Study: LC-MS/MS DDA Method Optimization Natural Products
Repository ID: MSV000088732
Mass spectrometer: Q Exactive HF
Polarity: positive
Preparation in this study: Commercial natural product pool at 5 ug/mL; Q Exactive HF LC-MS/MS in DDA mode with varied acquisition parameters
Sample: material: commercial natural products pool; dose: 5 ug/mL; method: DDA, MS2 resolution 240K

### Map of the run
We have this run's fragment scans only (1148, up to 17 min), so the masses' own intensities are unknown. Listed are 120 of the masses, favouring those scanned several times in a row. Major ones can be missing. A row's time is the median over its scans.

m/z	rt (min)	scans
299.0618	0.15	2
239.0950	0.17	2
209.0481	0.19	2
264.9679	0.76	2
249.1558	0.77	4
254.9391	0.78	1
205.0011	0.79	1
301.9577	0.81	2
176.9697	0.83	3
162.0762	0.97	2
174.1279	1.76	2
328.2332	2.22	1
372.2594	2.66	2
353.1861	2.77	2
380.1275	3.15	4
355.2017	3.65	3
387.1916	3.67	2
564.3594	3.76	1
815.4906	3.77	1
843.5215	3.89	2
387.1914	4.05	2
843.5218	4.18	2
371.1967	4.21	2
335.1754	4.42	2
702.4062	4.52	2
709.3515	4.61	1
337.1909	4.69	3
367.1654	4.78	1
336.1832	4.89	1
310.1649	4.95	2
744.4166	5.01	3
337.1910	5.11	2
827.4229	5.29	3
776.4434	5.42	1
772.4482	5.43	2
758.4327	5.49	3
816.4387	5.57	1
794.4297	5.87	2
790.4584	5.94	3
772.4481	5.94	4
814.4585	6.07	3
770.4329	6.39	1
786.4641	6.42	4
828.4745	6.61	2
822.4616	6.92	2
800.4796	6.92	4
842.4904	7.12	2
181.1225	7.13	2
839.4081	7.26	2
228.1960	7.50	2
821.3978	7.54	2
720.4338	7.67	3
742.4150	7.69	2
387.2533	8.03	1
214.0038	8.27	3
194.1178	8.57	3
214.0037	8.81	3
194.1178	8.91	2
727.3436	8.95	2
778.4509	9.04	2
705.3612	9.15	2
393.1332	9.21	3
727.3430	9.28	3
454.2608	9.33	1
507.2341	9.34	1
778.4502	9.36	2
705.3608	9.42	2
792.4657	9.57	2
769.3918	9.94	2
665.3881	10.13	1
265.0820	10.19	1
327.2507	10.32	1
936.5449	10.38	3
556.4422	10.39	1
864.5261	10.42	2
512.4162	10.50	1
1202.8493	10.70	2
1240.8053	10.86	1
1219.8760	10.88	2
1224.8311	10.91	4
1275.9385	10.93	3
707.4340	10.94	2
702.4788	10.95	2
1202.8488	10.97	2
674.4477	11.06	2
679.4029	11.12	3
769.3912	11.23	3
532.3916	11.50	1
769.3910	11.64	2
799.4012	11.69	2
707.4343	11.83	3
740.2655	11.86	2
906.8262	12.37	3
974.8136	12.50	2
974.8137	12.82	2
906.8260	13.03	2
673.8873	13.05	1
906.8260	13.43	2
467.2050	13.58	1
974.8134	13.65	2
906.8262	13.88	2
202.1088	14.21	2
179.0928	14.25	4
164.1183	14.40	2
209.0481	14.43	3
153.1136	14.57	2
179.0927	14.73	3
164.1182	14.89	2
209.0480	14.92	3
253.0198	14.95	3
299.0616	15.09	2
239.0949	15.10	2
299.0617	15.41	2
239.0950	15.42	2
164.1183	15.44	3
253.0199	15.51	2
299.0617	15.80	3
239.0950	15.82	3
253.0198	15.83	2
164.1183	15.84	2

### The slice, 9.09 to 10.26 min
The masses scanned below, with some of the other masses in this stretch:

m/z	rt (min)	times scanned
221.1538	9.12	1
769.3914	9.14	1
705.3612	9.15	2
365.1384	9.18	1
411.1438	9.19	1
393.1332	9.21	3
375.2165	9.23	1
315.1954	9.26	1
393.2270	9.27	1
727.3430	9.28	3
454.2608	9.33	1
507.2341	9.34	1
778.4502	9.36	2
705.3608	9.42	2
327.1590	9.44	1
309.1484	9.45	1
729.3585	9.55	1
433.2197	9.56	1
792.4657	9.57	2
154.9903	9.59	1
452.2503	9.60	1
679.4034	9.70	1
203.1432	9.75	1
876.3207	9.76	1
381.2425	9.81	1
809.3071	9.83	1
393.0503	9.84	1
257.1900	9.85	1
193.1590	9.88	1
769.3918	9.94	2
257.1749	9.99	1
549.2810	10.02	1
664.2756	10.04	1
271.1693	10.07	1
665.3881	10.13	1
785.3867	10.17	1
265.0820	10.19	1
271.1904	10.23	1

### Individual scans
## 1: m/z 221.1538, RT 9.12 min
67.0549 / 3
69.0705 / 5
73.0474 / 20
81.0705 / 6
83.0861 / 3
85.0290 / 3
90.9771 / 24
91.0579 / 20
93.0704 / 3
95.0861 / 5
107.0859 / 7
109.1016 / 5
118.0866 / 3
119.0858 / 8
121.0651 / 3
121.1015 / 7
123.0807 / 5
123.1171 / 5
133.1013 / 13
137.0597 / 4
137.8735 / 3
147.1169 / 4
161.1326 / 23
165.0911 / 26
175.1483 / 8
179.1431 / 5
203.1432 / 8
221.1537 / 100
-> The ion is C14H21O2+.

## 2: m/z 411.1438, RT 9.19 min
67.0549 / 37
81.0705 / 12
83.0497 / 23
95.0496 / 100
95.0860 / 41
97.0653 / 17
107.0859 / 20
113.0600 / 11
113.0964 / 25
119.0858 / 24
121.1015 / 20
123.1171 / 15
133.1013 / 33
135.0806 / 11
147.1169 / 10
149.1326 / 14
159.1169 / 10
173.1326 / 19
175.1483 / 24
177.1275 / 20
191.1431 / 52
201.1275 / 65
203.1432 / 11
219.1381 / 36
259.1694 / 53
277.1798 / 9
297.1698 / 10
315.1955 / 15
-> The ion is C23H23O7+. Another ion of the same compound would help confirm this.

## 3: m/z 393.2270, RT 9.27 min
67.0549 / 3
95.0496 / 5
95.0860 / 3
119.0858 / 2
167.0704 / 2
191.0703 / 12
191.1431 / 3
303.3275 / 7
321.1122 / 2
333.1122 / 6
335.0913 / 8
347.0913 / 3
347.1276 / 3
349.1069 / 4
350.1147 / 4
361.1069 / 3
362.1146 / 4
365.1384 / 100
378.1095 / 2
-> The ion is C22H33O6+. A better scan would help confirm this. Much of the strong signal is not assigned to this ion.

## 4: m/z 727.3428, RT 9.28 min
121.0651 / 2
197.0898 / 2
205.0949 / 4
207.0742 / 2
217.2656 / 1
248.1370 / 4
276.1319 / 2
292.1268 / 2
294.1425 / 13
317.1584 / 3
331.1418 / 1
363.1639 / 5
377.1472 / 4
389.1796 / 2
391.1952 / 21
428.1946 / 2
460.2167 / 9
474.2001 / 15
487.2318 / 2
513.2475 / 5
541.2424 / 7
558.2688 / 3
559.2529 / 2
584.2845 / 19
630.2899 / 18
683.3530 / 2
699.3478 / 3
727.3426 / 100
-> Losses from the precursor: CO to 699.3478. [M+Na]+ of C37H48N6O8; a weak lead is Antibiotic A-54556B, CC=CC=CC=CC(=O)NC(Cc1ccccc1)C(=O)NC1COC(=O)C2CCCN2C(=O)C(C)NC(=O)C(C)N(C)C(=O)C2CCCN2C1=O or something close to it. Class: Peptidomimetics.

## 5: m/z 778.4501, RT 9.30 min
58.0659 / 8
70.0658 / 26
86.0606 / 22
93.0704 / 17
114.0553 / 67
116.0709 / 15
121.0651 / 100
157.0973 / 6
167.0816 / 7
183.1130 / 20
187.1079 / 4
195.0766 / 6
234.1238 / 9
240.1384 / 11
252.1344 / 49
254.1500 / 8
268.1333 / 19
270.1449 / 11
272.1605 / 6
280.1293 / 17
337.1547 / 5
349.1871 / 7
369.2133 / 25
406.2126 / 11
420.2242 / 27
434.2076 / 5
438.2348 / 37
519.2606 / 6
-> Low-mass fragments fit 121.0651 C8H9O+, 116.0709 C5H10NO2+, 114.0553 C5H8NO2+, 93.0704 C7H9+, 86.0606 C4H8NO+. Formula: undetermined. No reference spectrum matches.

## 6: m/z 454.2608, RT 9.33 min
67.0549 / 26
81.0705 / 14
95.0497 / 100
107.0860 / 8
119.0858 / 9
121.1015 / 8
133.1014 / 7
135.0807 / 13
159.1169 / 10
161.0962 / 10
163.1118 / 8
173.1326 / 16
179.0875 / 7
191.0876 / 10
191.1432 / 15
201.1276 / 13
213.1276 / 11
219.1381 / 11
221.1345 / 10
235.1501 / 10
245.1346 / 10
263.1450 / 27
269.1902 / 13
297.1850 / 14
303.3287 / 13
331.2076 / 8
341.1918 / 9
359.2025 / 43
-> Low-mass fragments fit 173.1326 C13H17+, 159.1169 C12H15+, 135.0807 C9H11O+, 119.0858 C9H11+, 95.0497 C6H7O+. Formula: undetermined. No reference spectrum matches.

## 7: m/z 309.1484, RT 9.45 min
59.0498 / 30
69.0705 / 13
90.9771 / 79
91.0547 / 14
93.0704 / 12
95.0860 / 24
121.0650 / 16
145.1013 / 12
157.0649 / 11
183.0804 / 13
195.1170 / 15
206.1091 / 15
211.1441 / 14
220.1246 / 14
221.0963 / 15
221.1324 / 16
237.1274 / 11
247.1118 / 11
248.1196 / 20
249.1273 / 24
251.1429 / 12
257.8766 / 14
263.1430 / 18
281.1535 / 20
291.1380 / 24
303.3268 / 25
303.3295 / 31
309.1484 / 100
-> Losses from the precursor: H2O to 291.1380, CO to 281.1535, CH2O2 to 263.1430, C2H4O2 to 249.1273. Best ion formula, uncertain: C20H21O3+.

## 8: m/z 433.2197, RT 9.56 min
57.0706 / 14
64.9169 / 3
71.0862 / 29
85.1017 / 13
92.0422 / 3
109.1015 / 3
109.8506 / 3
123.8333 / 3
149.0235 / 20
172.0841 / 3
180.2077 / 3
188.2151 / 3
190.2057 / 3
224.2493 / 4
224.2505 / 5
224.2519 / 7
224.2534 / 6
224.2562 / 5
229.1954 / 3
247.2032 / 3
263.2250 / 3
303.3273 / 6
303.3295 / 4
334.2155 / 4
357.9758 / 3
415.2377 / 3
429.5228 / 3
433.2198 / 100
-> Best ion formula, uncertain: C22H34NaO7+.

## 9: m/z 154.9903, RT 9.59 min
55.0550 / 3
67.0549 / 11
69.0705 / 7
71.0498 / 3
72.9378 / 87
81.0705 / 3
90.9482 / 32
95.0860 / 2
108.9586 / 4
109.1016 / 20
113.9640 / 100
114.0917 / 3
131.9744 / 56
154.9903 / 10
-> Likely inorganic or metal-containing ion.

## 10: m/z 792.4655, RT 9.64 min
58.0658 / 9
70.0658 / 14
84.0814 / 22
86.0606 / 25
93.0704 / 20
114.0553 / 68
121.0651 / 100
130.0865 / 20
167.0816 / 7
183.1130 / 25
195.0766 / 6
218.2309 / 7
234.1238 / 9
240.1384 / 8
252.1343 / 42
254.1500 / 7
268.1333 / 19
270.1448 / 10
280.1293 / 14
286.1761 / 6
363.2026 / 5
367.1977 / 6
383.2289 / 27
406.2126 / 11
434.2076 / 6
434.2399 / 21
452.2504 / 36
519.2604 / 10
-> Low-mass fragments fit 130.0865 C6H12NO2+, 121.0651 C8H9O+, 114.0553 C5H8NO2+, 93.0704 C7H9+, 86.0606 C4H8NO+. Formula: undetermined. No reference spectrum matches.

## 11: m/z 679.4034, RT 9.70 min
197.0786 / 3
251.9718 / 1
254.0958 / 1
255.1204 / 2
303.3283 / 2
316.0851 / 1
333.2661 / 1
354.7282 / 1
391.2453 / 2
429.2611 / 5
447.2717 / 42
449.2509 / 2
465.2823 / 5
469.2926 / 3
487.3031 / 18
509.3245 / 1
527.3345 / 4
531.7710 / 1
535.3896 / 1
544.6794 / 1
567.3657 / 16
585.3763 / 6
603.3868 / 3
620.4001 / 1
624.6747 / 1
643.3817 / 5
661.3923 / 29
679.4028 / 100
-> Losses from the precursor: H2O to 661.3923, 2 H2O to 643.3817. [M+Na]+ of C35H60O11; a weak lead is Monensin B, COC(C(C)C(=O)O)C(C)C1OC2(CCC(C)(C3CCC(C)(C4OC(C5OC(O)(CO)C(C)CC5C)CC4C)O3)O2)CC(O)C1C or something close to it. Class: Fatty Acyls.
Ranked candidates for C35H60O11 [M+Na]+: Monensin B, COC(C(C)C(=O)O)C(C)C1OC2(CCC(C)(C3CCC(C)(C4OC(C5OC(O)(CO)C(C)CC5C)CC4C)O3)O2)CC(O)C1C (25%); none of these (75%)

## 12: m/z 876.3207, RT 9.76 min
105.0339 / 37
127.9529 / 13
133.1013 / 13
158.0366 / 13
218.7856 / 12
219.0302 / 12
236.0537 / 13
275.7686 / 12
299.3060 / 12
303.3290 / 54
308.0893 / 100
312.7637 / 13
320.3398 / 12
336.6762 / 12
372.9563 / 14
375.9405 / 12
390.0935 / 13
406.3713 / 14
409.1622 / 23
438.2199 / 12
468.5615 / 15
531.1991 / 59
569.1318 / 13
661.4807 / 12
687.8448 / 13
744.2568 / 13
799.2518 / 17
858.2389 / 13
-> C47H51NNaO14+; most likely C47H51NO14 as [M+Na]+. No structure assigned.

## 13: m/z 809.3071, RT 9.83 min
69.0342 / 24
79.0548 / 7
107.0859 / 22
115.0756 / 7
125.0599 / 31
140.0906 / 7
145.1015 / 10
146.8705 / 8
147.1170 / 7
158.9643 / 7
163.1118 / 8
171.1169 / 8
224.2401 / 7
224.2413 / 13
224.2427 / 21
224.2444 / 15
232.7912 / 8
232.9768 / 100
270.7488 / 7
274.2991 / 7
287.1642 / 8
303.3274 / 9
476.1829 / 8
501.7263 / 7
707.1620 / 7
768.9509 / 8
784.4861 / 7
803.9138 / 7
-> Best ion formula, uncertain: C41H55Cl2O12+. A better scan would help confirm this.
Ranked candidates: CCc1c(Cl)c(O)c(Cl)c(O)c1C(=O)OC1C(C)OC(OCC2=CC=CCC(O)C(C)=CC(CC)C(O)C(C)=CC(C)=CCC(C(C)O)OC2=O)C(OC)C1O as [M+H-H2O]+ (25%); CCc1c(Cl)c(O)c(Cl)c(O)c1C(=O)OC1C(C)OC(OCC2=CC=CCC(O)C(C)=CC(CC)C=C(C)C=C(C)C3CC(OC2=O)C(C)O3)C(OC)C1O as [M+H]+ (7%); none of these (68%)

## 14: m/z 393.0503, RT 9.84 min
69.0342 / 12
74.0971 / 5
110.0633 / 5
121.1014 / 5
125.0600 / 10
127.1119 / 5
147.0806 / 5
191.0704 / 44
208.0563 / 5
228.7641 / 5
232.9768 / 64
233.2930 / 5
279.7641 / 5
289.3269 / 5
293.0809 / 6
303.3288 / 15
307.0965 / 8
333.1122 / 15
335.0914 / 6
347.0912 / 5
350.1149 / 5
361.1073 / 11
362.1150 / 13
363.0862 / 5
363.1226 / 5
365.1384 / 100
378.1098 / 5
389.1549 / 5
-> Best ion formula, uncertain: C16H19Cl2O7+. A better scan would help confirm this.

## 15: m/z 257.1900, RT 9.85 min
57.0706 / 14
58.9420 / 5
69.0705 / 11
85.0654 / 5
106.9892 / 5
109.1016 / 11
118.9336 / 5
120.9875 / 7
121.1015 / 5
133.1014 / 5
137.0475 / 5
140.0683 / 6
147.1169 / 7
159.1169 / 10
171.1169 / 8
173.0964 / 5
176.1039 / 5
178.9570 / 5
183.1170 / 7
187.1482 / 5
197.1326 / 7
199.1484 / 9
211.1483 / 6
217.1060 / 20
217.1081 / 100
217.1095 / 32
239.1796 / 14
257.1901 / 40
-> Losses from the precursor: H2O to 239.1796. Best ion formula, uncertain: C18H25O+.

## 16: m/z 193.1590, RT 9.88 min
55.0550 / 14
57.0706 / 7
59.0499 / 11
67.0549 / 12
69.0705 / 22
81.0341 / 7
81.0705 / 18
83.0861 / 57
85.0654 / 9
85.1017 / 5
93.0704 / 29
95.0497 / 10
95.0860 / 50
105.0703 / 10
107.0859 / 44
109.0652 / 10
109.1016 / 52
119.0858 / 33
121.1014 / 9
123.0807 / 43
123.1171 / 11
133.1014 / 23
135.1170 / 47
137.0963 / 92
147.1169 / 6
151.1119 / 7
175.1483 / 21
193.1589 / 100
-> Losses from the precursor: H2O to 175.1483, C4H8 to 137.0963. C13H21O+; most likely C13H20O as [M+H]+. No structure assigned.
Ranked candidates for C13H20O [M+H]+: beta-ionone, CC(=O)C=CC1=C(C)CCCC1(C)C (29%); 2-methyl-3-(2,6,6-trimethylcyclohex-2-en-1-yl)prop-2-enal, CC(C=O)=CC1C(C)=CCCC1(C)C (4%); 3a,6-dimethyl-6a-propan-2-yl-3,4-dihydro-1H-pentalen-2-one, CC1=CCC2(C)CC(=O)CC12C(C)C (4%); CC(C)=C1CCC2(C)CC(=O)CC12C (3%); none of these (60%)

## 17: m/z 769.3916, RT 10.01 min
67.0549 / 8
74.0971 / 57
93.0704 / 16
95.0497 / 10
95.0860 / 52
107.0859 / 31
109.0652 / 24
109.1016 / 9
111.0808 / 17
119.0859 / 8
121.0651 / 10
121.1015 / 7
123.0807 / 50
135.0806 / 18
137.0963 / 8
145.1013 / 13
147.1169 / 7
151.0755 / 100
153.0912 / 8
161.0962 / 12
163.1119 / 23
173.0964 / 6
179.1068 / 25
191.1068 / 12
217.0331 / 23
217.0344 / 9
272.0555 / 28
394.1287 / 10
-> C41H57N2O12+; most likely C41H56N2O12 as [M+H]+. No structure assigned.
Ranked candidates for C41H56N2O12 [M+H]+: CCN(CC)C(=O)COc1cc2c(O)c3c(O)c(C)c4c(c13)C(=O)C(C)(OC=CC(OC)C(C)C(O)C(C)C(O)C(C)C(O)C(C)C=CC=C(C)C(=O)N2)O4 (29%); CCCNCc1c2c(O)c3c(O)c(C)c4c(c3c1O)C(=O)C(C)(OC=CC(OC)C(C)C(OC(C)=O)C(C)C(O)C(C)C(O)C(C)C=CC=C(C)C(=O)N2)O4 (7%); none of these (64%)

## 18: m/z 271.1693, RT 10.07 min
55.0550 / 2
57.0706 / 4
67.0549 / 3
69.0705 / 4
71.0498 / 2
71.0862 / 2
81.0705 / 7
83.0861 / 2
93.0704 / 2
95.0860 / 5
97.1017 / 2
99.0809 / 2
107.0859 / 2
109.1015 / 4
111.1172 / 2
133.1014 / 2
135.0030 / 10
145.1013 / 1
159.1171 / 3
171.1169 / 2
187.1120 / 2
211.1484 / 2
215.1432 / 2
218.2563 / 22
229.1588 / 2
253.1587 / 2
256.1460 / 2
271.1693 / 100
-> Losses from the precursor: C2H2O to 229.1588. The ion is C18H23O2+.
Ranked candidates for C18H22O2 [M+H]+: Estrone, CC12CCC3c4ccc(O)cc4CCC3C1CCC2=O (15%); none of these (85%)

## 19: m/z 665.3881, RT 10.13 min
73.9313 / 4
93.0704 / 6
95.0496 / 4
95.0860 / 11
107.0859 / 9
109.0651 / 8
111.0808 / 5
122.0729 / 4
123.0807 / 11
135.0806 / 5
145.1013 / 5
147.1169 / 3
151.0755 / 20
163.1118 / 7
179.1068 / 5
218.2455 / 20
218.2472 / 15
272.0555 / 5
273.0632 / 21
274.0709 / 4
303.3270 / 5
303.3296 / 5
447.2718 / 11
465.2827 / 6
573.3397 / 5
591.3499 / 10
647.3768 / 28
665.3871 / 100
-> Losses from the precursor: H2O to 647.3768. [M+Na]+ of C34H58O11; a weak lead is 3-O-Demethylmonensin B, CC1CC(C)C(O)(CO)OC1C1CC(C)C(C2(C)CCC(C3(C)CCC4(CC(O)C(C)C(C(C)C(O)C(C)C(=O)O)O4)O3)O2)O1 or something close to it. A better scan would help confirm this.
Ranked candidates for C34H58O11 [M+Na]+: 3-O-Demethylmonensin B, CC1CC(C)C(O)(CO)OC1C1CC(C)C(C2(C)CCC(C3(C)CCC4(CC(O)C(C)C(C(C)C(O)C(C)C(=O)O)O4)O3)O2)O1 (25%); none of these (75%)

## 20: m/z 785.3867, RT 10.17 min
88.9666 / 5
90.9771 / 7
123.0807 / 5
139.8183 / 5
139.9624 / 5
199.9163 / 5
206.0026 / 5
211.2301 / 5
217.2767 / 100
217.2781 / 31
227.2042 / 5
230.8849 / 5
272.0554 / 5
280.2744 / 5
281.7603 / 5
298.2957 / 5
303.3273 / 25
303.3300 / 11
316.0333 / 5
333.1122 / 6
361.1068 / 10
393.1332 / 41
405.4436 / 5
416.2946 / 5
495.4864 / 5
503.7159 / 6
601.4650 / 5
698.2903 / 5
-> Best ion formula, uncertain: C41H57N2O13+. A better scan would help confirm this. Much of the strong signal is not assigned to this ion.

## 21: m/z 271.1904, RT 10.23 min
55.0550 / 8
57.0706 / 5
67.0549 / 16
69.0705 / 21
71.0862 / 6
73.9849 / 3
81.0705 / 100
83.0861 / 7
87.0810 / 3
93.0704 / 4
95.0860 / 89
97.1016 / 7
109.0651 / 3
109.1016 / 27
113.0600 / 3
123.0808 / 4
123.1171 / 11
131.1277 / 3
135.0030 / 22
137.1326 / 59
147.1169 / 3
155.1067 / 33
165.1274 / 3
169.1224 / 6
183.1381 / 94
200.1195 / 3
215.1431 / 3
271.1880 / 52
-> Low-mass fragments fit 155.1067 C9H15O2+, 137.1326 C10H17+, 123.1171 C9H15+, 109.1016 C8H13+, 95.0860 C7H11+. Formula: undetermined. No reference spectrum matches.

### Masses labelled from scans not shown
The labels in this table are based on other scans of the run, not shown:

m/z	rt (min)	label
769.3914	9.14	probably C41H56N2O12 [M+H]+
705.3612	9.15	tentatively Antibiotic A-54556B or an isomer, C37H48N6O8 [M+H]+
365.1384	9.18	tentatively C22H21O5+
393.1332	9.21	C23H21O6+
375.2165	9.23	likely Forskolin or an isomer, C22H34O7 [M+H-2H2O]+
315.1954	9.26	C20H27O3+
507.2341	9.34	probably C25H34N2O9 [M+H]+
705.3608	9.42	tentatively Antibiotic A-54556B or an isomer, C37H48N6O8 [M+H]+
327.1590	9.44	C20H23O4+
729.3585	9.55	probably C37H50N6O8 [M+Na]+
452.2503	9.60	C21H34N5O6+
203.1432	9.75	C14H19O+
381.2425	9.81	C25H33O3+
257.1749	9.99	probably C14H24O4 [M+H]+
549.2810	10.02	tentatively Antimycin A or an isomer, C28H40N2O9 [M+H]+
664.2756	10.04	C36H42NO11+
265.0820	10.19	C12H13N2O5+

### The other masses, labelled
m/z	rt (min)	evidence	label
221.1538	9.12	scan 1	C14H21O2+
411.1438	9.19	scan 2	probably C23H23O7+
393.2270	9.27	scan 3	probably C22H33O6+ (the spectrum may be mixed)
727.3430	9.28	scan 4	tentatively Antibiotic A-54556B or an isomer, C37H48N6O8 [M+Na]+
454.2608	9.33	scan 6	unassigned
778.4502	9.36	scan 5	unassigned
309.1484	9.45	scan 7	tentatively C20H21O3+
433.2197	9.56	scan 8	tentatively C22H34NaO7+
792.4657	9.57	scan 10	unassigned
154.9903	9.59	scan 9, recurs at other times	probably an inorganic or metal-containing ion (perhaps background, or a peak's tail)
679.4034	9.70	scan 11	tentatively Monensin B or an isomer, C35H60O11 [M+Na]+
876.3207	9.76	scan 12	probably C47H51NO14 [M+Na]+
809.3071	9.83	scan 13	tentatively C41H55Cl2O12+
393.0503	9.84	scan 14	tentatively C16H19Cl2O7+
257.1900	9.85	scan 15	tentatively C18H25O+
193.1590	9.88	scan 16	probably C13H20O [M+H]+
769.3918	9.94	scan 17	probably C41H56N2O12 [M+H]+
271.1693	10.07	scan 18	C18H23O2+
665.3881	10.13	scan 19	tentatively 3-O-Demethylmonensin B or an isomer, C34H58O11 [M+Na]+
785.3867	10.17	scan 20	tentatively C41H57N2O13+ (the spectrum may be mixed)
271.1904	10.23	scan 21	unassigned